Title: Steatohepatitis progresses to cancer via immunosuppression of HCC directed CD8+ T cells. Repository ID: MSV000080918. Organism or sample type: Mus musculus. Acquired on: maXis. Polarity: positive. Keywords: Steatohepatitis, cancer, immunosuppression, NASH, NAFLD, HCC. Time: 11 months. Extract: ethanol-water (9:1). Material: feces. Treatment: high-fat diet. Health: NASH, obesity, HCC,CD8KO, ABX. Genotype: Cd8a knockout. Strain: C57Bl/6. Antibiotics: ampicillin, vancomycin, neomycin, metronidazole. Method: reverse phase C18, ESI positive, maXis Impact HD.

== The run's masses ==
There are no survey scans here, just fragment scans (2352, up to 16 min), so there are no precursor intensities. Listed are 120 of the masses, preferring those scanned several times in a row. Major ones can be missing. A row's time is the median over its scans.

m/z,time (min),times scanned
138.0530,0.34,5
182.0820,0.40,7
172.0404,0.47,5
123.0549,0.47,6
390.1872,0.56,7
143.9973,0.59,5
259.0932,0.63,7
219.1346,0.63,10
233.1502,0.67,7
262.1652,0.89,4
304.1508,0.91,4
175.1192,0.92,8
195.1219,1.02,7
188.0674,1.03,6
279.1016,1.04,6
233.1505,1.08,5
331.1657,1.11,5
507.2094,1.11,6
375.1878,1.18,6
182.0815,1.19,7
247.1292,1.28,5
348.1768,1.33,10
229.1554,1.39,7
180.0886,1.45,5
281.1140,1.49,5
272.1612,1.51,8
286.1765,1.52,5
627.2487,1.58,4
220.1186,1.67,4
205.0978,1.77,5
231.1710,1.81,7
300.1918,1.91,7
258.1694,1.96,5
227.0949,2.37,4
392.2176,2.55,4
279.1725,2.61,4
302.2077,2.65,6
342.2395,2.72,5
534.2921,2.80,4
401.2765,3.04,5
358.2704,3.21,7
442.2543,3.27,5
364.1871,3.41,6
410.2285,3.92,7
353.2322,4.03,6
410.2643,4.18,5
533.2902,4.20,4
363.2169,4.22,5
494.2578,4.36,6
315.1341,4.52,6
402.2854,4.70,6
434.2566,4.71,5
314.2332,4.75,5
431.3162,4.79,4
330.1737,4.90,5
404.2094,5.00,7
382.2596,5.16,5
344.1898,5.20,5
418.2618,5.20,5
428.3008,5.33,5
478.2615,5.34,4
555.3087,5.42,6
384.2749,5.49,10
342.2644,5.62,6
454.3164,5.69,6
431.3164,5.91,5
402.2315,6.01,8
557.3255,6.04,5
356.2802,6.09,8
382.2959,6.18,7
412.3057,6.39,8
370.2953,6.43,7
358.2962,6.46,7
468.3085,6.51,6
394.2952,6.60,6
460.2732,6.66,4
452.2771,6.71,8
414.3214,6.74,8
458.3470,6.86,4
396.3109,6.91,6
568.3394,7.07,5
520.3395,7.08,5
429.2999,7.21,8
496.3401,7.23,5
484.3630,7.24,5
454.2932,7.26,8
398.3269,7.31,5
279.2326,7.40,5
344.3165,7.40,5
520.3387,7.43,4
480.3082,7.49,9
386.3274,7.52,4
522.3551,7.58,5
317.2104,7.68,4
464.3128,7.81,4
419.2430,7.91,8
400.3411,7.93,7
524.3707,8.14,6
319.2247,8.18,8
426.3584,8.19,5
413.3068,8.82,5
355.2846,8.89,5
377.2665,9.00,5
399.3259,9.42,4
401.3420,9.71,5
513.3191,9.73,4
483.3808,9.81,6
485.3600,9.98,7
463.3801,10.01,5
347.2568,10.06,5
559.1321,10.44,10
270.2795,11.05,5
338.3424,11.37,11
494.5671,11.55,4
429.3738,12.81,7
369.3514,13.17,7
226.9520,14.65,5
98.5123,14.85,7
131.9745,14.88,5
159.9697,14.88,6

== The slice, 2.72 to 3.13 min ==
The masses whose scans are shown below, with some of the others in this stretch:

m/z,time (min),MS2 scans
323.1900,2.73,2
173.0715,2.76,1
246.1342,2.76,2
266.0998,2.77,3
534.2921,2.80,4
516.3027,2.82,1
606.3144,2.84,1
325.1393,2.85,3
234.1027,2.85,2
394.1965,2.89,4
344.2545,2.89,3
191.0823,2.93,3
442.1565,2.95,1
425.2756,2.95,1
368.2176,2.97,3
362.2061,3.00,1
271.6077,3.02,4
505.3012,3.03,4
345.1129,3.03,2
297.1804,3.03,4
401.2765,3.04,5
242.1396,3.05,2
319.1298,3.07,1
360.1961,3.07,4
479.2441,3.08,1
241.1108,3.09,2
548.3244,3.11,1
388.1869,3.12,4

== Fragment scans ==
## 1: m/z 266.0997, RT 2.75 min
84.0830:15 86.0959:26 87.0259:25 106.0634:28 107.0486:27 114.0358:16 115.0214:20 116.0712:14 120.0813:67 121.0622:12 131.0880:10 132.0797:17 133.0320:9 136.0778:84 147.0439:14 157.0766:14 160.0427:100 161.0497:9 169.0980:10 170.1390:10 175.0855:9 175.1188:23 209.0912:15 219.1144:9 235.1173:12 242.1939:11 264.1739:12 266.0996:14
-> Ion formula probably C11H17NNaO5+. Another ion of the same compound would help confirm this. Some main peaks are unassigned, so the spectrum may be mixed.

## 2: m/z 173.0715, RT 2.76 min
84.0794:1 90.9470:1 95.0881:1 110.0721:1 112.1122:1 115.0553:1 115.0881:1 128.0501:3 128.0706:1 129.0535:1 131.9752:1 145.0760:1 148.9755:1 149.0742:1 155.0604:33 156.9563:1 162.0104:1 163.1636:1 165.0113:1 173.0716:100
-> Losses from the precursor: H2O to 155.0604, CH3NO to 128.0501. Ranked ion formulas (unconfirmed): C10H9N2O+ 0.82; C8H14O2P+ 0.11. If right, neutral C10H8N2O, [M+H]+. If C10H9N2O+: peaks explained: 155.0604 C10H7N2+, 128.0501 C9H6N+.

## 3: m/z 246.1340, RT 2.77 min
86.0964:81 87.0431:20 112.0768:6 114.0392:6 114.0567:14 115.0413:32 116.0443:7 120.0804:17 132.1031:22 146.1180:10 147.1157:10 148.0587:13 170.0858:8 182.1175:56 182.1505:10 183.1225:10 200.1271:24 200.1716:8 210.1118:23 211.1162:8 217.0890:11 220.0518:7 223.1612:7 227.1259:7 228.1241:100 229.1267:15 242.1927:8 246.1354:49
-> C11H20NO5+; most likely C11H19NO5 as [M+H]+. No structure assigned.
Peak assignments:
- m/z 86.0964 C5H12N+
- m/z 87.0431 C4H7O2+
- m/z 112.0768 C6H10NO+
- m/z 120.0804 C8H10N+
- m/z 132.1031 C6H14NO2+
- m/z 146.1180 C7H16NO2+
- m/z 148.0587 C5H10NO4+ loss of C6H10O
- m/z 182.1175 C10H16NO2+ loss of CH2O2 + H2O
- m/z 200.1271 C10H18NO3+ loss of CH2O2
- m/z 210.1118 C11H16NO3+ loss of 2 H2O
- m/z 228.1241 C11H18NO4+ loss of H2O
- m/z 246.1354 precursor
Possible structures for C11H19NO5 [M+H]+ (probability):
- 2-(4-carboxybutanoylamino)-3-methylpentanoic acid, CCC(C)C(NC(=O)CCCC(=O)O)C(=O)O: 0.10
- 2-(4-carboxybutanoylamino)-4-methylpentanoic acid, CC(C)CC(NC(=O)CCCC(=O)O)C(=O)O: 0.06
- none of these: 0.84

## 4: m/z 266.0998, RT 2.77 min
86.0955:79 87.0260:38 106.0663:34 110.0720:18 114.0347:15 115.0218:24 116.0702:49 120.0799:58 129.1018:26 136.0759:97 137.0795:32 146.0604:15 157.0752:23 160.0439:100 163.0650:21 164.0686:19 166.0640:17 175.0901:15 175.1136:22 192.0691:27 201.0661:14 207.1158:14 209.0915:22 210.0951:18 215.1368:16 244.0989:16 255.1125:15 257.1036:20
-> Ion formula probably C11H17NNaO5+. Another ion of the same compound would help confirm this. Some main peaks are unassigned, so the spectrum may be mixed.

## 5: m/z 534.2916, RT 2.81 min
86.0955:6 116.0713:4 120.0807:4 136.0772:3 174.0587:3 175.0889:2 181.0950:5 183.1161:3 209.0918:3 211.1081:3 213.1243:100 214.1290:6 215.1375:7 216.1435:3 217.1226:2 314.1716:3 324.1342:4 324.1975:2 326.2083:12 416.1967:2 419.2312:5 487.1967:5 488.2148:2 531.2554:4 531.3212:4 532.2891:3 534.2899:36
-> C26H40N5O7+; most likely C26H39N5O7 as [M+H]+. No structure assigned.
Peak assignments:
- m/z 86.0955 C5H12N+
- m/z 116.0713 C5H10NO2+
- m/z 120.0807 C8H10N+
- m/z 213.1243 C10H17N2O3+
- m/z 534.2899 precursor

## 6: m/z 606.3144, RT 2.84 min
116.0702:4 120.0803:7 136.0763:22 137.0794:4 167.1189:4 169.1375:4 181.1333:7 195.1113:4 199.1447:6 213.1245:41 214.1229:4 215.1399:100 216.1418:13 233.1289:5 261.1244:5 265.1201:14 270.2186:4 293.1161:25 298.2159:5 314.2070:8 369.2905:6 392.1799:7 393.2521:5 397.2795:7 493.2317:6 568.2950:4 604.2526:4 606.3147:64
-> C29H44N5O9+; most likely C29H43N5O9 as [M+H]+. No structure assigned.
Peak assignments:
- m/z 116.0702 C5H10NO2+
- m/z 120.0803 C8H10N+
- m/z 136.0763 C8H10NO+
- m/z 181.1333 C10H17N2O+
- m/z 199.1447 C10H19N2O2+
- m/z 213.1245 C10H17N2O3+
- m/z 215.1399 C10H19N2O3+
- m/z 233.1289 C13H17N2O2+
- m/z 298.2159 C20H28NO+
- m/z 314.2070 C15H28N3O4+
- m/z 369.2905 C24H37N2O+
- m/z 606.3147 precursor

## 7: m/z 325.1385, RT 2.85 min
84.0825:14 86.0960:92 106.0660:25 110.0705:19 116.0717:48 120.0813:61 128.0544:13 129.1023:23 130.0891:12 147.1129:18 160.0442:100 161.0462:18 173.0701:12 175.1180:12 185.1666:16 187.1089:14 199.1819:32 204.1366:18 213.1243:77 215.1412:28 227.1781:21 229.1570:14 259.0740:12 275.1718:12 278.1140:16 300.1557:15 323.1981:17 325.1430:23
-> Low-mass fragments fit 120.0813 C8H10N+, 116.0717 C5H10NO2+, 86.0960 C5H12N+, 84.0825 C5H10N+. Often a marker: 120.0813 (phenylalanine immonium), 86.0960 (leucine or isoleucine immonium); isomers are possible.

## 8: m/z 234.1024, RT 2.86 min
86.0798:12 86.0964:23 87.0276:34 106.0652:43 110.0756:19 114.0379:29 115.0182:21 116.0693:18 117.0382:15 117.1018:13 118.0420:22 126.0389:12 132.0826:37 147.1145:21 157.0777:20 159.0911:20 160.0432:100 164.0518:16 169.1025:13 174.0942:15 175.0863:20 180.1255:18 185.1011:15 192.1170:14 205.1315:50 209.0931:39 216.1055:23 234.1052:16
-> Low-mass fragments fit 117.1018 C5H13N2O+, 86.0964 C5H12N+. Often a marker: 86.0964 (leucine or isoleucine immonium); isomers are possible.

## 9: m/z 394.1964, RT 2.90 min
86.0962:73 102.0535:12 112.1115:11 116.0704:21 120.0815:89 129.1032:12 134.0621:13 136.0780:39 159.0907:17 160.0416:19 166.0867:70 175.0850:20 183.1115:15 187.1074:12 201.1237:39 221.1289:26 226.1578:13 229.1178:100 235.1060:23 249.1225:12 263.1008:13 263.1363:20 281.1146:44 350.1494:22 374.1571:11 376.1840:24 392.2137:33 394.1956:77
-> C19H28N3O6+; most likely C19H27N3O6 as [M+H]+. No structure assigned.
Peak assignments:
- m/z 86.0962 C5H12N+
- m/z 102.0535 C4H8NO2+
- m/z 112.1115 C7H14N+
- m/z 116.0704 C5H10NO2+
- m/z 120.0815 C8H10N+
- m/z 129.1032 C6H13N2O+
- m/z 159.0907 C10H11N2+
- m/z 166.0867 C9H12NO2+
- m/z 175.0850 C10H11N2O+
- m/z 183.1115 C9H15N2O2+
- m/z 187.1074 C8H15N2O3+
- m/z 201.1237 C9H17N2O3+
- m/z 221.1289 C12H17N2O2+
- m/z 226.1578 C16H20N+
- m/z 229.1178 C10H17N2O4+
- m/z 235.1060 C12H15N2O3+
- m/z 249.1225 C13H17N2O3+
- m/z 263.1008 C13H15N2O4+
- m/z 376.1840 C19H26N3O5+ loss of H2O
- m/z 394.1956 precursor
Possible structures for C19H27N3O6 [M+H]+ (probability):
- Ile-Asp-Phe, CCC(C)C(N)C(=O)NC(CC(=O)O)C(=O)NC(Cc1ccccc1)C(=O)O: 0.06
- Leu-Asp-Phe, CC(C)CC(N)C(=O)NC(CC(=O)O)C(=O)NC(Cc1ccccc1)C(=O)O: 0.06
- none of these: 0.88

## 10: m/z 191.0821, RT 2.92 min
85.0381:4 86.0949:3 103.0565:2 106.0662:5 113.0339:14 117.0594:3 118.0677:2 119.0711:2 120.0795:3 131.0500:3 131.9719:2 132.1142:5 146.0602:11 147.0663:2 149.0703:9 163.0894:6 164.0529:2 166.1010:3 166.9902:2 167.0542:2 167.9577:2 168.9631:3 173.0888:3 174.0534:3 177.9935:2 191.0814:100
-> C10H11N2O2+; most likely C10H10N2O2 as [M+H]+. No structure assigned.
Peak assignments:
- m/z 85.0381 C3H5N2O+
- m/z 106.0662 C7H8N+ loss of C3H3NO2
- m/z 113.0339 C4H5N2O2+ loss of C6H6
- m/z 120.0795 C8H10N+ loss of C2HNO2
- m/z 131.0500 C9H7O+ loss of CH4N2O
- m/z 146.0602 C9H8NO+ loss of CH3NO
- m/z 149.0703 C8H9N2O+ loss of C2H2O
- m/z 174.0534 C10H8NO2+ loss of NH3
- m/z 191.0814 precursor
Possible structures for C10H10N2O2 [M+H]+ (probability):
- 3-pyridin-3-ylpiperidine-2,6-dione, O=C1CCC(c2cccnc2)C(=O)N1: 0.10
- none of these: 0.90

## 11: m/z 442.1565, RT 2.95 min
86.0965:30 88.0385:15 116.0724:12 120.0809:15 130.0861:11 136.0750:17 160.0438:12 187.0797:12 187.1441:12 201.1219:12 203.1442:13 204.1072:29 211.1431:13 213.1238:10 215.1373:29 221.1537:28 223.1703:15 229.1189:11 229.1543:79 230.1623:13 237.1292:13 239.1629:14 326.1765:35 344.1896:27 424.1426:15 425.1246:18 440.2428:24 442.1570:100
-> Losses from the precursor: H2O to 424.1426. Ranked ion formulas (unconfirmed): C21H29KN3O3S+ 0.74. If right, neutral C21H29N3O3S, [M+K]+. If C21H29KN3O3S+: assigned ions: 425.1246 C21H26KN2O3S+, 424.1426 C21H27KN3O2S+, 239.1629 C14H23O3+, 229.1543 C11H21N2O3+, 229.1189 C10H22KO3+, 223.1703 C14H23O2+, 221.1537 C14H21O2+, 215.1373 C10H19N2O3+, 211.1431 C11H19N2O2+, 204.1072 C9H18NO2S+, 201.1219 C9H17N2O3+, 187.1441 C9H19N2O2+, 187.0797 C9H15O2S+, 160.0438 C6H10NO2S+, 136.0750 C8H10NO+, 130.0861 C6H12NO2+, 120.0809 C8H10N+, 88.0385 C3H6NO2+, 86.0965 C5H12N+.

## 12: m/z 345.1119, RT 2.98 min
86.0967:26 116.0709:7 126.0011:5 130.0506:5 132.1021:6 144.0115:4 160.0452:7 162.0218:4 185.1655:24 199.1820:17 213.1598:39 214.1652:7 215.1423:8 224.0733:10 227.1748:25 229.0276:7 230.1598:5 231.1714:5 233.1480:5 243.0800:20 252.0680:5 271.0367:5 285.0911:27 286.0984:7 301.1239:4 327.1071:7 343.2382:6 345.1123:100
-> Ion formula probably C14H21N2O6S+.
Peak assignments:
- m/z 86.0967 C5H12N+
- m/z 116.0709 C5H10NO2+
- m/z 126.0011 C5H4NOS+
- m/z 130.0506 C5H8NO3+
- m/z 132.1021 C6H14NO2+
- m/z 144.0115 C5H6NO2S+
- m/z 162.0218 C5H8NO3S+
- m/z 213.1598 C11H21N2O2+
- m/z 224.0733 C11H14NO2S+
- m/z 229.0276 C8H9N2O4S+
- m/z 243.0800 C10H15N2O3S+
- m/z 252.0680 C12H14NO3S+ loss of C2H7NO3
- m/z 271.0367 C10H11N2O5S+ loss of C4H10O
- m/z 285.0911 C12H17N2O4S+ loss of C2H4O2
- m/z 301.1239 C13H21N2O4S+ loss of CO2
- m/z 345.1123 precursor

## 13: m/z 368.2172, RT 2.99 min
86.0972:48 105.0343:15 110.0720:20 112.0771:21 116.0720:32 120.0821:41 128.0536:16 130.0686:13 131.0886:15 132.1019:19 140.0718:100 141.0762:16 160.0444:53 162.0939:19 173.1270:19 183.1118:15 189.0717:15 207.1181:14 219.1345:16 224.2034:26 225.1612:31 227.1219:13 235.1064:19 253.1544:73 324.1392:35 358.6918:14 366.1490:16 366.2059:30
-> C18H30N3O5+; most likely C18H29N3O5 as [M+H]+. No structure assigned. This scan alone may not settle the call.
Peak assignments:
- m/z 86.0972 C5H12N+
- m/z 105.0343 C7H5O+
- m/z 110.0720 C5H8N3+
- m/z 112.0771 C6H10NO+
- m/z 116.0720 C5H10NO2+
- m/z 120.0821 C8H10N+
- m/z 132.1019 C6H14NO2+
- m/z 140.0718 C7H10NO2+
- m/z 173.1270 C8H17N2O2+
- m/z 183.1118 C9H15N2O2+
- m/z 189.0717 C15H9+
- m/z 207.1181 C16H15+
- m/z 219.1345 C9H19N2O4+
- m/z 235.1064 C12H15N2O3+
- m/z 253.1544 C13H21N2O3+

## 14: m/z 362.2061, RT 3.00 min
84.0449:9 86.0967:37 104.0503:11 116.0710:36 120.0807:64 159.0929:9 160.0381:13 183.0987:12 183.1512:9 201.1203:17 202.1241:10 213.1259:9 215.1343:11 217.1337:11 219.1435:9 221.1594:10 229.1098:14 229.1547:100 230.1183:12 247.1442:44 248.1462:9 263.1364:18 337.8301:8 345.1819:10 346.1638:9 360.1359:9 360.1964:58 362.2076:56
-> Low-mass fragments fit 116.0710 C5H10NO2+, 86.0967 C5H12N+, 84.0449 C4H6NO+. Often a marker: 86.0967 (leucine or isoleucine immonium); isomers are possible.

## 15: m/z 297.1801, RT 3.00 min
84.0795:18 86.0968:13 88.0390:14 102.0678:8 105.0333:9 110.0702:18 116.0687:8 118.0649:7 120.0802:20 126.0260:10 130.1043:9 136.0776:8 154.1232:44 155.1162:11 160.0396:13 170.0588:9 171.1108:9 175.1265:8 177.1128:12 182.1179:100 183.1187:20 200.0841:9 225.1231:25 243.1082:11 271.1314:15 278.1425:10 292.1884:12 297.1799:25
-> C15H25N2O4+; most likely C15H24N2O4 as [M+H]+. No structure assigned. This scan alone may not settle the call.
Peak assignments:
- m/z 84.0795 C5H10N+
- m/z 86.0968 C5H12N+
- m/z 88.0390 C3H6NO2+
- m/z 105.0333 C7H5O+
- m/z 118.0649 C8H8N+
- m/z 120.0802 C8H10N+
- m/z 154.1232 C9H16NO+
- m/z 155.1162 C8H15N2O+
- m/z 160.0396 C9H6NO2+
- m/z 182.1179 C10H16NO2+
- m/z 225.1231 C11H17N2O3+ loss of C4H8O
- m/z 297.1799 precursor

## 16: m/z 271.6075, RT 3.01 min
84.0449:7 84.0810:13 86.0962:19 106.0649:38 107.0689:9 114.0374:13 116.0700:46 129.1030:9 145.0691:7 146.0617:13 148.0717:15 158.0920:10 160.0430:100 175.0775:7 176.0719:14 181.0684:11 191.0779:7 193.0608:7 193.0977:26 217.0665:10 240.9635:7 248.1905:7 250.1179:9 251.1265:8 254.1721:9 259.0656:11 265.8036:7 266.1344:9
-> Not annotated.

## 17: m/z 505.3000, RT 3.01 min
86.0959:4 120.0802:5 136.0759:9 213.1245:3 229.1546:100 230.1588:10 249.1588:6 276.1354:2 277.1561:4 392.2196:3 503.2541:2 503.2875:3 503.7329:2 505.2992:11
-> Tentatively CCC(C)C(NC(=O)C1CCCN1C(=O)C(NC(=O)C(N)Cc1ccc(O)cc1)C(C)CC)C(=O)O or a related isomer (C26H40N4O6, [M+H]+).
Peak assignments:
- m/z 120.0802 C8H10N+
- m/z 136.0759 C8H10NO+
- m/z 229.1546 C11H21N2O3+
- m/z 249.1588 C14H21N2O2+
- m/z 505.2992 precursor
Possible structures for C26H40N4O6 [M+H]+ (probability):
- CCC(C)C(NC(=O)C1CCCN1C(=O)C(NC(=O)C(N)Cc1ccc(O)cc1)C(C)CC)C(=O)O: 0.38
- CCC(C)C(NC(=O)C1CCCN1C(=O)C(CC(C)C)NC(=O)C(N)Cc1ccc(O)cc1)C(=O)O (in silico): 0.03
- CCC(C)C(NC(=O)C(N)Cc1ccc(O)cc1)C(=O)N1CCCC1C(=O)NC(CC(C)C)C(=O)O (in silico): 0.03
- none of these: 0.56

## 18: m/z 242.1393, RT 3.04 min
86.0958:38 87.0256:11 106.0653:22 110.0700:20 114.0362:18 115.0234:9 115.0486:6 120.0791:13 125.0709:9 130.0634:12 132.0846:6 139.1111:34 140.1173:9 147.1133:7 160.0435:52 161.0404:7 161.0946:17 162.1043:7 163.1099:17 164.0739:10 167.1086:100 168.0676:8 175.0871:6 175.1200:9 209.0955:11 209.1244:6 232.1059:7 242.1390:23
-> Ion formula probably C12H20NO4+. Another ion of the same compound would help confirm this. Some main peaks are unassigned, so the spectrum may be mixed.

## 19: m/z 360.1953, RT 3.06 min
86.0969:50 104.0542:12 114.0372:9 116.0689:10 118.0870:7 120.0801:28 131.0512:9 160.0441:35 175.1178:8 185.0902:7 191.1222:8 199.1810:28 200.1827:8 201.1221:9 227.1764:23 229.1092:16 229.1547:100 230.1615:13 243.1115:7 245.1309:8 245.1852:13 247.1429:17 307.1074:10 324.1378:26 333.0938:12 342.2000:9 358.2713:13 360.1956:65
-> C16H30N3O4S+; most likely C16H29N3O4S as [M+H]+. No structure assigned. This scan alone may not settle the call.
Peak assignments:
- m/z 86.0969 C5H12N+
- m/z 104.0542 C4H10NS+
- m/z 114.0372 C5H8NS+
- m/z 116.0689 C5H10NO2+
- m/z 118.0870 C5H12NO2+
- m/z 120.0801 C8H10N+
- m/z 160.0441 C6H10NO2S+
- m/z 185.0902 C8H13N2O3+
- m/z 191.1222 C8H19N2OS+
- m/z 199.1810 C11H23N2O+
- m/z 201.1221 C9H17N2O3+
- m/z 227.1764 C12H23N2O2+
- m/z 229.1547 C11H21N2O3+
- m/z 245.1852 C12H25N2O3+
- m/z 247.1429 C14H19N2O2+
- m/z 360.1956 precursor

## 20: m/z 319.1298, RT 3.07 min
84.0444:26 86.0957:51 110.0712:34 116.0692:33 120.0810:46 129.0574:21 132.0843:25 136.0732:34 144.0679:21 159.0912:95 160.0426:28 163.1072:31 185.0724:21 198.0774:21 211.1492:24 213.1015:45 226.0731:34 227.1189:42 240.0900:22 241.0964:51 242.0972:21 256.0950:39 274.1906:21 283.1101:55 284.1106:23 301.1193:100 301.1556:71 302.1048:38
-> Ion formula probably C16H19N2O5+. This spectrum alone may not be enough to confirm it.
Peak assignments:
- m/z 84.0444 C4H6NO+
- m/z 86.0957 C5H12N+
- m/z 116.0692 C5H10NO2+
- m/z 120.0810 C8H10N+
- m/z 159.0912 C10H11N2+
- m/z 185.0724 C11H9N2O+
- m/z 198.0774 C9H12NO4+
- m/z 213.1015 C13H13N2O+
- m/z 227.1189 C14H15N2O+ loss of C2H4O4
- m/z 241.0964 C14H13N2O2+ loss of C2H6O3
- m/z 256.0950 C15H14NO3+ loss of CH5NO2
- m/z 283.1101 C16H15N2O3+ loss of 2 H2O
- m/z 301.1193 C16H17N2O4+ loss of H2O
- m/z 302.1048 C16H16NO5+ loss of NH3

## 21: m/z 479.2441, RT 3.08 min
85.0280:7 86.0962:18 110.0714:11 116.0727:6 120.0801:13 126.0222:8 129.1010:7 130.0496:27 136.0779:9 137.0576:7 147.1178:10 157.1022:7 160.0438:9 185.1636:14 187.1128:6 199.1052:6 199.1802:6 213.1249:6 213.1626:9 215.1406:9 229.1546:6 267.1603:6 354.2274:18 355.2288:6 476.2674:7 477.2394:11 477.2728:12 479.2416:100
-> Low-mass fragments fit 86.0962 C5H12N+. Often a marker: 86.0962 (leucine or isoleucine immonium); isomers are possible.

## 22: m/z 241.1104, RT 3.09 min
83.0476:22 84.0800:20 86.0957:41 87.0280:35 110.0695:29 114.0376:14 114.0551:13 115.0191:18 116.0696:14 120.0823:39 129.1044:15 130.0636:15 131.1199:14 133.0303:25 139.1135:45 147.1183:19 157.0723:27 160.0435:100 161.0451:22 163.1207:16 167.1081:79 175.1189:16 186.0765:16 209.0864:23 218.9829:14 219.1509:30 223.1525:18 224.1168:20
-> Low-mass fragments fit 86.0957 C5H12N+, 84.0800 C5H10N+. Often a marker: 86.0957 (leucine or isoleucine immonium), 84.0800 (lysine or pipecolate immonium); isomers are possible.

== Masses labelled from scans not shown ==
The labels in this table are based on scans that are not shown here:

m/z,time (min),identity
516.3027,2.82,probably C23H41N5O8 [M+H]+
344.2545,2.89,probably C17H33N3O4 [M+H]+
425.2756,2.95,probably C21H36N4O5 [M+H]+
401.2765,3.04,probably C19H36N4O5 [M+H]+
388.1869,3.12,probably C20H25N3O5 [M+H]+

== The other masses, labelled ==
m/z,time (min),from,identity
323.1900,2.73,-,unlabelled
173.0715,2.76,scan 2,unlabelled
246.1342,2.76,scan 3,probably C11H19NO5 [M+H]+
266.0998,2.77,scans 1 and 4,tentatively C11H17NNaO5+ (the spectrum may be mixed)
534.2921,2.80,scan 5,probably C26H39N5O7 [M+H]+
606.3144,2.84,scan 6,probably C29H43N5O9 [M+H]+
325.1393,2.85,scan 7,unlabelled
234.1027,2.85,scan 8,unlabelled
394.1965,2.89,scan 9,probably C19H27N3O6 [M+H]+
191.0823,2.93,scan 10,probably C10H10N2O2 [M+H]+
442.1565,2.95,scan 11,unlabelled
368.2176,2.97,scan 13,probably C18H29N3O5 [M+H]+
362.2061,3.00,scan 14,unlabelled
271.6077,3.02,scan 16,unlabelled
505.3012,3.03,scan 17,"tentatively CCC(C)C(NC(=O)C1CCCN1C(=O)C(NC(=O)C(N)Cc1ccc(O)cc1)C(C)CC)C(=O)O or an isomer, C26H40N4O6 [M+H]+"
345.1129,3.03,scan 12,tentatively C14H21N2O6S+
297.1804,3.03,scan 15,probably C15H24N2O4 [M+H]+
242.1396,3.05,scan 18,tentatively C12H20NO4+ (the spectrum may be mixed)
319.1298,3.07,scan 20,tentatively C16H19N2O5+
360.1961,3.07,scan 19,probably C16H29N3O4S [M+H]+
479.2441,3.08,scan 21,unlabelled
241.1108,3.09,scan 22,unlabelled
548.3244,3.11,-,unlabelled